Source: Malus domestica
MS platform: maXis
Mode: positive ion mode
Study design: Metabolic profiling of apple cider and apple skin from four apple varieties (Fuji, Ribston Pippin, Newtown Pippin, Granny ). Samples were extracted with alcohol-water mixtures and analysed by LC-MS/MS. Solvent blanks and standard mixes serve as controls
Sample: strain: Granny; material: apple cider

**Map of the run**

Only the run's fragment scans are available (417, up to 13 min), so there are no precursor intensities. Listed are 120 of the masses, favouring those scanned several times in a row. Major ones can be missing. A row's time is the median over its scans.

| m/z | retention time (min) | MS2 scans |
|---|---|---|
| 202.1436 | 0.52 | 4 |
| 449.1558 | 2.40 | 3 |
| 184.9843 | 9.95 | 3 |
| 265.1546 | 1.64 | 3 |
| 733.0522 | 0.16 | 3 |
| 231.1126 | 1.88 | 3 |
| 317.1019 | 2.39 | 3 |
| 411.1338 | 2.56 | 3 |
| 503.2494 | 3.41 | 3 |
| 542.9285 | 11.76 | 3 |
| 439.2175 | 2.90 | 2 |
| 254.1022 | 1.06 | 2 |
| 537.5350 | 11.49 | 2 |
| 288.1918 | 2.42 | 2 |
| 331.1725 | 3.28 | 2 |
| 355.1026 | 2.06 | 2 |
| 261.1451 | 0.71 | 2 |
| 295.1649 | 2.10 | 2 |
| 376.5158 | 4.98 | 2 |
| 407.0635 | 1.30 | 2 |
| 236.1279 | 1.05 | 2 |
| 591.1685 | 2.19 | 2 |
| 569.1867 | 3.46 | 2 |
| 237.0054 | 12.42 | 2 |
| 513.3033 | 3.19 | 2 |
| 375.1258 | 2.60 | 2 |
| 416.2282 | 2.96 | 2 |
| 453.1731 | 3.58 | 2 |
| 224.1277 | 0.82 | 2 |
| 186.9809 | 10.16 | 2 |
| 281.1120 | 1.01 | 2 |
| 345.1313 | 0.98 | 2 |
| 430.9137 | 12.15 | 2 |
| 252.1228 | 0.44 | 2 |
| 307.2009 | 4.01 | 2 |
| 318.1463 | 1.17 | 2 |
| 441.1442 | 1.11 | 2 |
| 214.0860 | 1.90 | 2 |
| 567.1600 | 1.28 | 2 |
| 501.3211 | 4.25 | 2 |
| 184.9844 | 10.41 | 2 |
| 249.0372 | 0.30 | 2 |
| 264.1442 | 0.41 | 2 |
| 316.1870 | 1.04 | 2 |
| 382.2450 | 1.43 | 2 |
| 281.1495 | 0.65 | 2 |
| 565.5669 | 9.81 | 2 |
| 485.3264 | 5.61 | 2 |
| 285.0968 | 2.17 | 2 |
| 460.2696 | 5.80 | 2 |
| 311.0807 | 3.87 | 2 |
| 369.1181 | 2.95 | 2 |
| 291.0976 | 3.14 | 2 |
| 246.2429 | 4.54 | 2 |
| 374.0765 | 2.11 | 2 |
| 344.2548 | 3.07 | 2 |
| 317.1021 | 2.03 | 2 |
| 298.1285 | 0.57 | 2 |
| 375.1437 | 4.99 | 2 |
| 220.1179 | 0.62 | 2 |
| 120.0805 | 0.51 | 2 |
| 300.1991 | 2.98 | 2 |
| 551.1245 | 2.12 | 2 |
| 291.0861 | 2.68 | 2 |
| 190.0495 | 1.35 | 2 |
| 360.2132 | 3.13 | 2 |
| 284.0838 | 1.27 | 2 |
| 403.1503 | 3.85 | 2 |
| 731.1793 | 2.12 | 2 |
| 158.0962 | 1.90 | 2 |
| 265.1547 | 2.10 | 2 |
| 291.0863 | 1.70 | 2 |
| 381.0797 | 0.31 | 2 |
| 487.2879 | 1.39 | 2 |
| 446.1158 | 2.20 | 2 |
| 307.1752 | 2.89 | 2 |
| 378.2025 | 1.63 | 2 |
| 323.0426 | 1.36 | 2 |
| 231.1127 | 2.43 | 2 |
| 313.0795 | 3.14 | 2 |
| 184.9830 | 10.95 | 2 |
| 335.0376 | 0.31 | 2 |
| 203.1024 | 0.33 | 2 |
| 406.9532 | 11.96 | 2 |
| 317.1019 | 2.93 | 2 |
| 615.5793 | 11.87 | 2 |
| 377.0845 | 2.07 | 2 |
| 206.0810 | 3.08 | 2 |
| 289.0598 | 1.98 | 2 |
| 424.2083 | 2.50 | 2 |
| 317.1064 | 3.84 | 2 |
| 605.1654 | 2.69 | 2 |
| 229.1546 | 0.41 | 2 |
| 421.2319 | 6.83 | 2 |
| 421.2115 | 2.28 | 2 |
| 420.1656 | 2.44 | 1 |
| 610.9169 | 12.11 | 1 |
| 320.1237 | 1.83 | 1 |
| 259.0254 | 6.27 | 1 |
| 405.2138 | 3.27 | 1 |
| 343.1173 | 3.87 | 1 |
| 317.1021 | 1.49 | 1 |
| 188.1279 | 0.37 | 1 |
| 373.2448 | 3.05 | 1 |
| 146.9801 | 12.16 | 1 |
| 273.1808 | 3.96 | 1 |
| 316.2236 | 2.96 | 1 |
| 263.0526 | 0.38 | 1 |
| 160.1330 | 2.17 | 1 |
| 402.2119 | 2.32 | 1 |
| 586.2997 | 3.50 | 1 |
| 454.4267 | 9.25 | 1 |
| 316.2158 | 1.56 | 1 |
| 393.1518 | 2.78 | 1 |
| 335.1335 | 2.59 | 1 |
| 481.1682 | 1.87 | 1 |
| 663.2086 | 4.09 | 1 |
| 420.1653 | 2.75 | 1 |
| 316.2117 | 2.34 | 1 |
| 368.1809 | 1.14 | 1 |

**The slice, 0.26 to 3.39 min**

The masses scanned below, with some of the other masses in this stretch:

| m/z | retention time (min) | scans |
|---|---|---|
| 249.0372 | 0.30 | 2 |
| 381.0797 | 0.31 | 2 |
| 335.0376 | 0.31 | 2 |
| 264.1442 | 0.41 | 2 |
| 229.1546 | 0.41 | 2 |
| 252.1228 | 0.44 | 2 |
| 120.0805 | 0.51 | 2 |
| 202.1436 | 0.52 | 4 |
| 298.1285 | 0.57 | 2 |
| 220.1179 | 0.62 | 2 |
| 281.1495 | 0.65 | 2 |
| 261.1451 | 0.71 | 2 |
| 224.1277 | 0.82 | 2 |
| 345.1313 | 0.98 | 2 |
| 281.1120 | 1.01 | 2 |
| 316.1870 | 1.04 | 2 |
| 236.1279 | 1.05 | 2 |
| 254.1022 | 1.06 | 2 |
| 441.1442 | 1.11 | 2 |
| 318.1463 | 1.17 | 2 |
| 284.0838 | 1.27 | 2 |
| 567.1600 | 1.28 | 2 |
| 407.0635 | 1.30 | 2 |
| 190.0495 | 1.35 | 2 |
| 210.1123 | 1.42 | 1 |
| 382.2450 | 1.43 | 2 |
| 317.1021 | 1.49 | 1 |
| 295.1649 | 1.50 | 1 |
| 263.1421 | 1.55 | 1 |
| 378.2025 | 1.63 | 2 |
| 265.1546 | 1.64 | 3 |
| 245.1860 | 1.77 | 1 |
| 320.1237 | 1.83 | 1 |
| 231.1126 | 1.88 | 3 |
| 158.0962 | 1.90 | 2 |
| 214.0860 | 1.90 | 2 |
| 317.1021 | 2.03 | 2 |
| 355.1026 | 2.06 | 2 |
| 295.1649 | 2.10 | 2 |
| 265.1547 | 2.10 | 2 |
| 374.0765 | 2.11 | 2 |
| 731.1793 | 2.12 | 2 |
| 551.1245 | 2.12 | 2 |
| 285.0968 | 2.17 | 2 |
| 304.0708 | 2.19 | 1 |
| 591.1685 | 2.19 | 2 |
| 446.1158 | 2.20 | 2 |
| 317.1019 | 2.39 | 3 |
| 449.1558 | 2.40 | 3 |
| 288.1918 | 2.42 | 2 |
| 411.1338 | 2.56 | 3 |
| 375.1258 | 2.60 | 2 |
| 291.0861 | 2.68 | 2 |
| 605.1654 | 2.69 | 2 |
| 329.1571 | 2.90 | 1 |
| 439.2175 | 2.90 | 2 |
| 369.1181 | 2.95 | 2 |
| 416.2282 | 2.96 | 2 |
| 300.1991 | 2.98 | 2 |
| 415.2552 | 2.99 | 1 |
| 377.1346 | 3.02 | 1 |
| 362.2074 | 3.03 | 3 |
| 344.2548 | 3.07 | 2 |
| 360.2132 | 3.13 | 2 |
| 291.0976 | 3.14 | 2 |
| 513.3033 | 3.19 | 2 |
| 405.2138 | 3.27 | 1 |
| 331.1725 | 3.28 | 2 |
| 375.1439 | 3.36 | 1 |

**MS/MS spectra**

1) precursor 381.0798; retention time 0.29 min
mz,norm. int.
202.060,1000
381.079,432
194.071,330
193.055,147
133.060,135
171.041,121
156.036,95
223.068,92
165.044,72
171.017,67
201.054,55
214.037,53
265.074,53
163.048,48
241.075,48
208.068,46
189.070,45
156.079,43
No formula scored well. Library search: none.

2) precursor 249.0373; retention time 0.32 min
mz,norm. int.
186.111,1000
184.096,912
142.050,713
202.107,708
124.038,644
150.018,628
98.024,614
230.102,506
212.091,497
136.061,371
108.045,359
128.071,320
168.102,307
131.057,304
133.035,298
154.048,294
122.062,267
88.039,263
Small ions: 142.050 C6H8NO3+, 98.024 C4H4NO2+, 88.039 C3H6NO2+. No formula scored well. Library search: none.

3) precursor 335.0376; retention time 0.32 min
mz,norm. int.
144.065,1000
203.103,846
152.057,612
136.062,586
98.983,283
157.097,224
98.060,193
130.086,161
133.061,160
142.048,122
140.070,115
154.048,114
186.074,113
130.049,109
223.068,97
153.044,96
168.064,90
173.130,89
Small ions: 144.065 C6H10NO3+, 130.086 C6H12NO2+, 130.049 C5H8NO3+, 98.060 C5H8NO+. No formula scored well. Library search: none.

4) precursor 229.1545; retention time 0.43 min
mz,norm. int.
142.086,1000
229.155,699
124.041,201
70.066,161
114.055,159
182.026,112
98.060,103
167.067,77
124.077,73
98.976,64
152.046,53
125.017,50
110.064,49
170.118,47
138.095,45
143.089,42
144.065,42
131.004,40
[M]+ of C11H21N2O3; best candidate, uncertain: Tmap, CC(C(=O)N1CCCC1C(=O)[O-])[N+](C)(C)C. This scan alone may not settle the call. (p = 0.63).
Structure candidates for C11H20N2O3 [M]+, most likely first: 0.63 Tmap, CC(C(=O)N1CCCC1C(=O)[O-])[N+](C)(C)C; 0.37 something else

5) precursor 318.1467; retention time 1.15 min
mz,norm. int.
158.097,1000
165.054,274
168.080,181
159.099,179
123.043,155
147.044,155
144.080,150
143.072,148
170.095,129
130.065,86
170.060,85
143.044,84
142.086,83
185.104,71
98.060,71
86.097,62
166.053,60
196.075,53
Small ions: 158.097 C11H12N+, 144.080 C10H10N+, 142.086 C7H12NO2+, 130.065 C9H8N+, 98.060 C5H8NO+. Ranked ion formulas (unconfirmed): C14H25NO5P+ 0.34. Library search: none.

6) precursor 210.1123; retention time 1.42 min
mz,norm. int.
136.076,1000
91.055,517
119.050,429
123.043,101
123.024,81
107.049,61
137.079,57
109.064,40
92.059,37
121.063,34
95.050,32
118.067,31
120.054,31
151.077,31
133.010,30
Mass differences fit C3H9NO2 to 119.050. Small ions: 136.076 C8H10NO+, 91.055 C7H7+. Commonly read as 136.076 (tyrosine immonium), 91.055 (benzyl or tropylium), though other structures fit. No formula scored well. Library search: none.

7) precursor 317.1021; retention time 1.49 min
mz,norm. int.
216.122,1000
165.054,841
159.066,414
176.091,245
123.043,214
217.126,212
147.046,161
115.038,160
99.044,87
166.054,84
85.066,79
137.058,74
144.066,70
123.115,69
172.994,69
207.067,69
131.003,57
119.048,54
The ion is C17H17O6+. This scan alone may not settle the call.

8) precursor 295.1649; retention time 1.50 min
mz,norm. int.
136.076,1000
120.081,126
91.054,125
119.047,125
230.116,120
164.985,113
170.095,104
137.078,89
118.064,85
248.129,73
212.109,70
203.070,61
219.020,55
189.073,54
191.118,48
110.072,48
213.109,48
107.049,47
[M+H]+ of C15H22N2O4; probably H-Tyr-Ile-OH, CCC(C)C(NC(=O)C(N)Cc1ccc(O)cc1)C(=O)O or a near isomer. (p = 0.77). Class: Carboxylic acids and derivatives.
Structure candidates for C15H22N2O4 [M+H]+, most likely first: 0.34 H-Tyr-Ile-OH, CCC(C)C(NC(=O)C(N)Cc1ccc(O)cc1)C(=O)O; 0.19 H-Tyr-Leu-OH, CC(C)CC(NC(=O)C(N)Cc1ccc(O)cc1)C(=O)O; 0.04 H-Leu-Tyr-OH, CC(C)CC(N)C(=O)NC(Cc1ccc(O)cc1)C(=O)O; 0.43 something else

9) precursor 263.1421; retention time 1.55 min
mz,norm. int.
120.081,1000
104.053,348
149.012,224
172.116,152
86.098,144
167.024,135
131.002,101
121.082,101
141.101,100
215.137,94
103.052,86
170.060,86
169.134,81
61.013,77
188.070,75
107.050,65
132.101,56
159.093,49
Tentative composition C11H23N2O3S+. The call may need more than this one scan. (p = 0.74).
Structure candidates for C11H22N2O3S [M+H]+, most likely first: 0.11 Leu-met, CSCCC(NC(=O)C(N)CC(C)C)C(=O)O; 0.04 H-Ile-Met-OH, CCC(C)C(N)C(=O)NC(CCSC)C(=O)O; 0.85 something else

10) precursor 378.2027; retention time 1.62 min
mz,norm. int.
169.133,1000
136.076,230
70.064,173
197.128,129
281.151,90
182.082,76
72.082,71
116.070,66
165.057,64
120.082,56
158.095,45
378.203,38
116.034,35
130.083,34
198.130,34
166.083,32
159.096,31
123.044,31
[M+H]+ of C19H27N3O5; a weak lead is Pro-Val-Tyr, CC(C)C(NC(=O)C1CCCN1)C(=O)NC(Cc1ccc(O)cc1)C(=O)O or something close to it. (p = 0.67)

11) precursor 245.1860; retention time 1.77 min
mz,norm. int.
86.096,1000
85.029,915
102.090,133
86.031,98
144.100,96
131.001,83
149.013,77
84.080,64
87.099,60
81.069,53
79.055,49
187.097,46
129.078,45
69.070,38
[M+H]+ of C12H24N2O3; a weak lead is Leucylleucine, CC(C)CC(N)C(=O)NC(CC(C)C)C(=O)O or something close to it. (p = 0.53) Class: Carboxylic acids and derivatives.

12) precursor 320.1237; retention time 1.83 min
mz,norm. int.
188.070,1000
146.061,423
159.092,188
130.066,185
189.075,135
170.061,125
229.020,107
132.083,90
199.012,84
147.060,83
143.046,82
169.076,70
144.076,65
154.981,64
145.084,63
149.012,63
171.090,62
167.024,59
Small ions: 169.076 C11H9N2+, 159.092 C10H11N2+, 144.076 C5H10N3O2+. Commonly read as 159.092 (tryptophan immonium), though other structures fit. No formula scored well. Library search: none.

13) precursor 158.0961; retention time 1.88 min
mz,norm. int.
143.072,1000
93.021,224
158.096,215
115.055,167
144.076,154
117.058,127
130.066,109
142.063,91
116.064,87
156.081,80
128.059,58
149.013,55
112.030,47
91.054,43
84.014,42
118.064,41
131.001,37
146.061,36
Mass differences fit C2H4 to 130.066. C11H12N+; most likely C11H11N as [M+H]+. No structure assigned. This scan alone may not settle the call. (p = 0.73)

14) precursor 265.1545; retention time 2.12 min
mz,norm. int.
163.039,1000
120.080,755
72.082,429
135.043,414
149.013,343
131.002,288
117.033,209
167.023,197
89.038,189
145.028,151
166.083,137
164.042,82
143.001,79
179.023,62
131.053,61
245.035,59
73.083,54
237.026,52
[M+H]+ of C14H20N2O3; a weak lead is Valylphenylalanine, CC(C)C(N)C(=O)NC(Cc1ccccc1)C(=O)O or something close to it. (p = 0.53) Class: Carboxylic acids and derivatives.

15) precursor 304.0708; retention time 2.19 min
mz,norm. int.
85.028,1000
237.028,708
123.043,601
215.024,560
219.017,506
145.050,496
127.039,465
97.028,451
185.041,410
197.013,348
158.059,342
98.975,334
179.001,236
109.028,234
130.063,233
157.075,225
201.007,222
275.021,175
Likely metal adduct ion. (p = 0.57)

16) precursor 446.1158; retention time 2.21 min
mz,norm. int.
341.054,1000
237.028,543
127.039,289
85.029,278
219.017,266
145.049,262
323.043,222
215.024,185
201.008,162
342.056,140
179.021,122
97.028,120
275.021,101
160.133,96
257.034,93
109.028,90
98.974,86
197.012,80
Small ions: 160.133 C8H18NO2+, 145.049 C6H9O4+, 127.039 C6H7O3+, 97.028 C5H5O2+, 85.029 C4H5O2+. No formula scored well. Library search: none.

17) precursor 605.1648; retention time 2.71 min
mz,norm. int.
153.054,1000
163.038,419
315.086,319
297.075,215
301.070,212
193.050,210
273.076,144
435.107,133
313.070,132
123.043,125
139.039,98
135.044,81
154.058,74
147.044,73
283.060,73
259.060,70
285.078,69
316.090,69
C32H29O12+; most likely C32H28O12 as [M+H]+. No structure assigned. (p = 0.89) Class: Flavonoids.

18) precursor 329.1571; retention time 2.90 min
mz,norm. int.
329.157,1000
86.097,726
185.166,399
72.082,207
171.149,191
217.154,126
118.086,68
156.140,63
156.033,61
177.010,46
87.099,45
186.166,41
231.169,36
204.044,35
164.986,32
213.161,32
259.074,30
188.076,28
Small ions: 171.149 C9H19N2O+, 118.086 C5H12NO2+, 86.097 C5H12N+. Commonly read as 86.097 (leucine or isoleucine immonium), though other structures fit. No formula scored well. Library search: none.

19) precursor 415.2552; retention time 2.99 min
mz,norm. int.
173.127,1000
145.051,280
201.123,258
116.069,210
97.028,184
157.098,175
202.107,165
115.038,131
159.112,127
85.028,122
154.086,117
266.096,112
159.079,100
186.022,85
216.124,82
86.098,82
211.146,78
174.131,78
C19H35N4O6+; most likely C19H34N4O6 as [M+H]+. No structure assigned. This scan alone may not settle the call. (p = 0.89)

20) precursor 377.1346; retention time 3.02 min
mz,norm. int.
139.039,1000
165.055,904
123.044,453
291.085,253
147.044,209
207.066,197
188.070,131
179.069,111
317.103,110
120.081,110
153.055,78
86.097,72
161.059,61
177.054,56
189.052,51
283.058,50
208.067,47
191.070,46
Small ions: 139.039 C7H7O3+, 123.044 C7H7O2+, 120.081 C8H10N+, 86.097 C5H12N+. No formula scored well. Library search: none.

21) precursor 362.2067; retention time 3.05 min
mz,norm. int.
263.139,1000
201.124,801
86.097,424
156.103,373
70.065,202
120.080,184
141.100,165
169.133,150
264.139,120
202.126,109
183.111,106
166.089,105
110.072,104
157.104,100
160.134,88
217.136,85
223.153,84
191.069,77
Tentative composition C19H28N3O4+. (p = 0.65).
Structure candidates for C19H27N3O4 [M+H]+, most likely first: 0.12 Val-Pro-Phe, CC(C)C(N)C(=O)N1CCCC1C(=O)NC(Cc1ccccc1)C(=O)O; 0.88 something else

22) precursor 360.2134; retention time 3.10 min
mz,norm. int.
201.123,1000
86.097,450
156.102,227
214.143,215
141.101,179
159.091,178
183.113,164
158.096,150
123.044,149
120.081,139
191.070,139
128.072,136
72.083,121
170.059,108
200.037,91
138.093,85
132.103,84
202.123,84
C16H30N3O6+; most likely C16H29N3O6 as [M+H]+. No structure assigned. This scan alone may not settle the call. (p = 0.89).
Structure candidates for C16H29N3O6 [M+H]+, most likely first: 0.09 Asp-Ile-Ile, CCC(C)C(NC(=O)C(NC(=O)C(N)CC(=O)O)C(C)CC)C(=O)O; 0.06 Asp-Leu-Ile, CCC(C)C(NC(=O)C(CC(C)C)NC(=O)C(N)CC(=O)O)C(=O)O; 0.06 Asp-Leu-Leu, CC(C)CC(NC(=O)C(CC(C)C)NC(=O)C(N)CC(=O)O)C(=O)O; 0.06 Asp-Ile-Leu, CCC(C)C(NC(=O)C(N)CC(=O)O)C(=O)NC(CC(C)C)C(=O)O; 0.73 something else

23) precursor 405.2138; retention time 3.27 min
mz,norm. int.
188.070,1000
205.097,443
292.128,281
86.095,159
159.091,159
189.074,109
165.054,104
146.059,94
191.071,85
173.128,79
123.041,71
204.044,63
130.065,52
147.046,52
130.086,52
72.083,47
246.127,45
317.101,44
[M+H]+ of C20H28N4O5; a weak lead is CCC(C)C(N)C(=O)NC(CO)C(=O)NC(Cc1c[nH]c2ccccc12)C(=O)O or something close to it. (p = 0.52).
Structure candidates for C20H28N4O5 [M+H]+, most likely first: 0.06 CCC(C)C(N)C(=O)NC(CO)C(=O)NC(Cc1c[nH]c2ccccc12)C(=O)O; 0.05 CC(C)CC(N)C(=O)NC(CO)C(=O)NC(Cc1c[nH]c2ccccc12)C(=O)O; 0.89 something else

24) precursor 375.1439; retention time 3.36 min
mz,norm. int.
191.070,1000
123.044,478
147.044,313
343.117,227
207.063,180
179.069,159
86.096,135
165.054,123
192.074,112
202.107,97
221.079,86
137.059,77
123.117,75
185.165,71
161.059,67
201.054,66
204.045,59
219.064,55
Mass differences fit CH4O to 343.117. Small ions: 123.117 C9H15+, 123.044 C7H7O2+, 86.096 C5H12N+. No formula scored well. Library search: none.

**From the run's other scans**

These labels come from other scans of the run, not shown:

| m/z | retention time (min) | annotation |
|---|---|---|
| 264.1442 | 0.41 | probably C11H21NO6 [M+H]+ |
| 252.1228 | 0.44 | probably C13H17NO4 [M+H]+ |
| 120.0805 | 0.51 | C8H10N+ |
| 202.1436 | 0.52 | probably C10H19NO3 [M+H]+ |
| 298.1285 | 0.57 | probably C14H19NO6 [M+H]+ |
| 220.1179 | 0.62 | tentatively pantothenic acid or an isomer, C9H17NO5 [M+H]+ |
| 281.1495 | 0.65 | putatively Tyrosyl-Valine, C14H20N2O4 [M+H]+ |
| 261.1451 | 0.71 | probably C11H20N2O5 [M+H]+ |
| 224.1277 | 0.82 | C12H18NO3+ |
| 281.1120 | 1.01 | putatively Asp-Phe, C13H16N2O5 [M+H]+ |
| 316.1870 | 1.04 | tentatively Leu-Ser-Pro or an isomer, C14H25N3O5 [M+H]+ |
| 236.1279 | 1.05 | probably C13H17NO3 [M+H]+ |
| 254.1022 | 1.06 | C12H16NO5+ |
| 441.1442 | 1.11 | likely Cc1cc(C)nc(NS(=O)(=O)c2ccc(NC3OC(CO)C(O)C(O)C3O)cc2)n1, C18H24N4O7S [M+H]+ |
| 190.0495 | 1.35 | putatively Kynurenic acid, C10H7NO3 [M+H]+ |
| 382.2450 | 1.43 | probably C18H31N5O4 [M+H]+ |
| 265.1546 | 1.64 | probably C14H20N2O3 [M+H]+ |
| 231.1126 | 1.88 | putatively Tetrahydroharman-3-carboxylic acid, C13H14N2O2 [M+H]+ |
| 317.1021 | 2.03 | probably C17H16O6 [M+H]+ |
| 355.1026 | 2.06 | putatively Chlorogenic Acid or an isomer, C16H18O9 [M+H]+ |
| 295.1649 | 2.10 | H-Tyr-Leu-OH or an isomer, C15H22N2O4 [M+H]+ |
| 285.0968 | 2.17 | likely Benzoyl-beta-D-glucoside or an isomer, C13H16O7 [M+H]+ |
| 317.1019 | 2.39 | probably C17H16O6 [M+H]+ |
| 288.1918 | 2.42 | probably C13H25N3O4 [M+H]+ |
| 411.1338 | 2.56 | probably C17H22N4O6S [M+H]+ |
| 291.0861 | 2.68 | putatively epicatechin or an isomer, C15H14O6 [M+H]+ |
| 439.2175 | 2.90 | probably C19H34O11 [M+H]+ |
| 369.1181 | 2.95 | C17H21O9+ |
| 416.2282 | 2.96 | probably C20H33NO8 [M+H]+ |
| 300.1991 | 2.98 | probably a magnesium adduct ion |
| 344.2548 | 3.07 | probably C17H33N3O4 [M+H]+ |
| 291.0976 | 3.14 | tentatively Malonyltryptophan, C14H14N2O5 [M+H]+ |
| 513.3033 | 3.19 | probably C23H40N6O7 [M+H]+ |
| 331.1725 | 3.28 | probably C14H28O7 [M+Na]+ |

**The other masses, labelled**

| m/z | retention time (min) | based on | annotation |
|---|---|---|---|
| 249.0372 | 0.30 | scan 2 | no label |
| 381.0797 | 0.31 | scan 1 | no label |
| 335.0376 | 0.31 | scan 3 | no label |
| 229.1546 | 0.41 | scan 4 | tentatively Tmap, C11H21N2O3 [M]+ |
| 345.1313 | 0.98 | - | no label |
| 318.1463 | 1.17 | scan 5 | no label |
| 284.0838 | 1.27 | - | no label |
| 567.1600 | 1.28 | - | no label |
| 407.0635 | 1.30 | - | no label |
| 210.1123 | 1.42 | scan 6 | no label |
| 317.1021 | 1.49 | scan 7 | probably C17H17O6+ |
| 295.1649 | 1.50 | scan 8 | likely H-Tyr-Ile-OH or an isomer, C15H22N2O4 [M+H]+ |
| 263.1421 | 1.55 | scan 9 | tentatively C11H23N2O3S+ |
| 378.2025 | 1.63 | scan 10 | tentatively Pro-Val-Tyr or an isomer, C19H27N3O5 [M+H]+ |
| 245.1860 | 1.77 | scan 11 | tentatively Leucylleucine or an isomer, C12H24N2O3 [M+H]+ |
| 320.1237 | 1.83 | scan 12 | no label |
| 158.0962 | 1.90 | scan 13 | probably C11H11N [M+H]+ |
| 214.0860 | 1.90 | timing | probably [M+H-NH3]+ of the molecule that gives 231.1126 (putatively Tetrahydroharman-3-carboxylic acid) |
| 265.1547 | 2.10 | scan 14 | tentatively Valylphenylalanine or an isomer, C14H20N2O3 [M+H]+ |
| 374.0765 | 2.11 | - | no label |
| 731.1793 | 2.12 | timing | probably [2M+Na]+ of the molecule that gives 355.1026 (putatively Chlorogenic Acid or an isomer) |
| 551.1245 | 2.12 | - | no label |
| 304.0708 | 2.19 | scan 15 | probably a metal adduct ion |
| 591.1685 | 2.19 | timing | probably [2M+Na]+ of the molecule that gives 285.0968 (likely Benzoyl-beta-D-glucoside or an isomer) |
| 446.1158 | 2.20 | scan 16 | no label |
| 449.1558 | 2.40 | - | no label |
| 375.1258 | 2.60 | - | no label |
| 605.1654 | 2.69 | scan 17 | probably C32H28O12 [M+H]+ |
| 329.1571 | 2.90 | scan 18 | no label |
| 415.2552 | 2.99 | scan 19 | probably C19H34N4O6 [M+H]+ |
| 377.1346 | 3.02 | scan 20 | no label |
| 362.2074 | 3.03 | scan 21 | tentatively C19H28N3O4+ |
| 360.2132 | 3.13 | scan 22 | probably C16H29N3O6 [M+H]+ |
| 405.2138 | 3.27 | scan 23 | tentatively CCC(C)C(N)C(=O)NC(CO)C(=O)NC(Cc1c[nH]c2ccccc12)C(=O)O or an isomer, C20H28N4O5 [M+H]+ |
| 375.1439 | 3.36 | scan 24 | no label |

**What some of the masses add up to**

- At 1.88 min, 2 masses probably come from one molecule, putatively Tetrahydroharman-3-carboxylic acid (C13H14N2O2): 231.1126 [M+H]+ and 214.0860 [M+H-NH3]+.
- At 2.06 min, 2 masses probably come from one molecule, putatively Chlorogenic Acid or an isomer (C16H18O9): 355.1026 [M+H]+ and 731.1793 [2M+Na]+.
- At 2.17 min, 2 masses probably come from one molecule, likely Benzoyl-beta-D-glucoside or an isomer (C13H16O7): 285.0968 [M+H]+ and 591.1685 [2M+Na]+.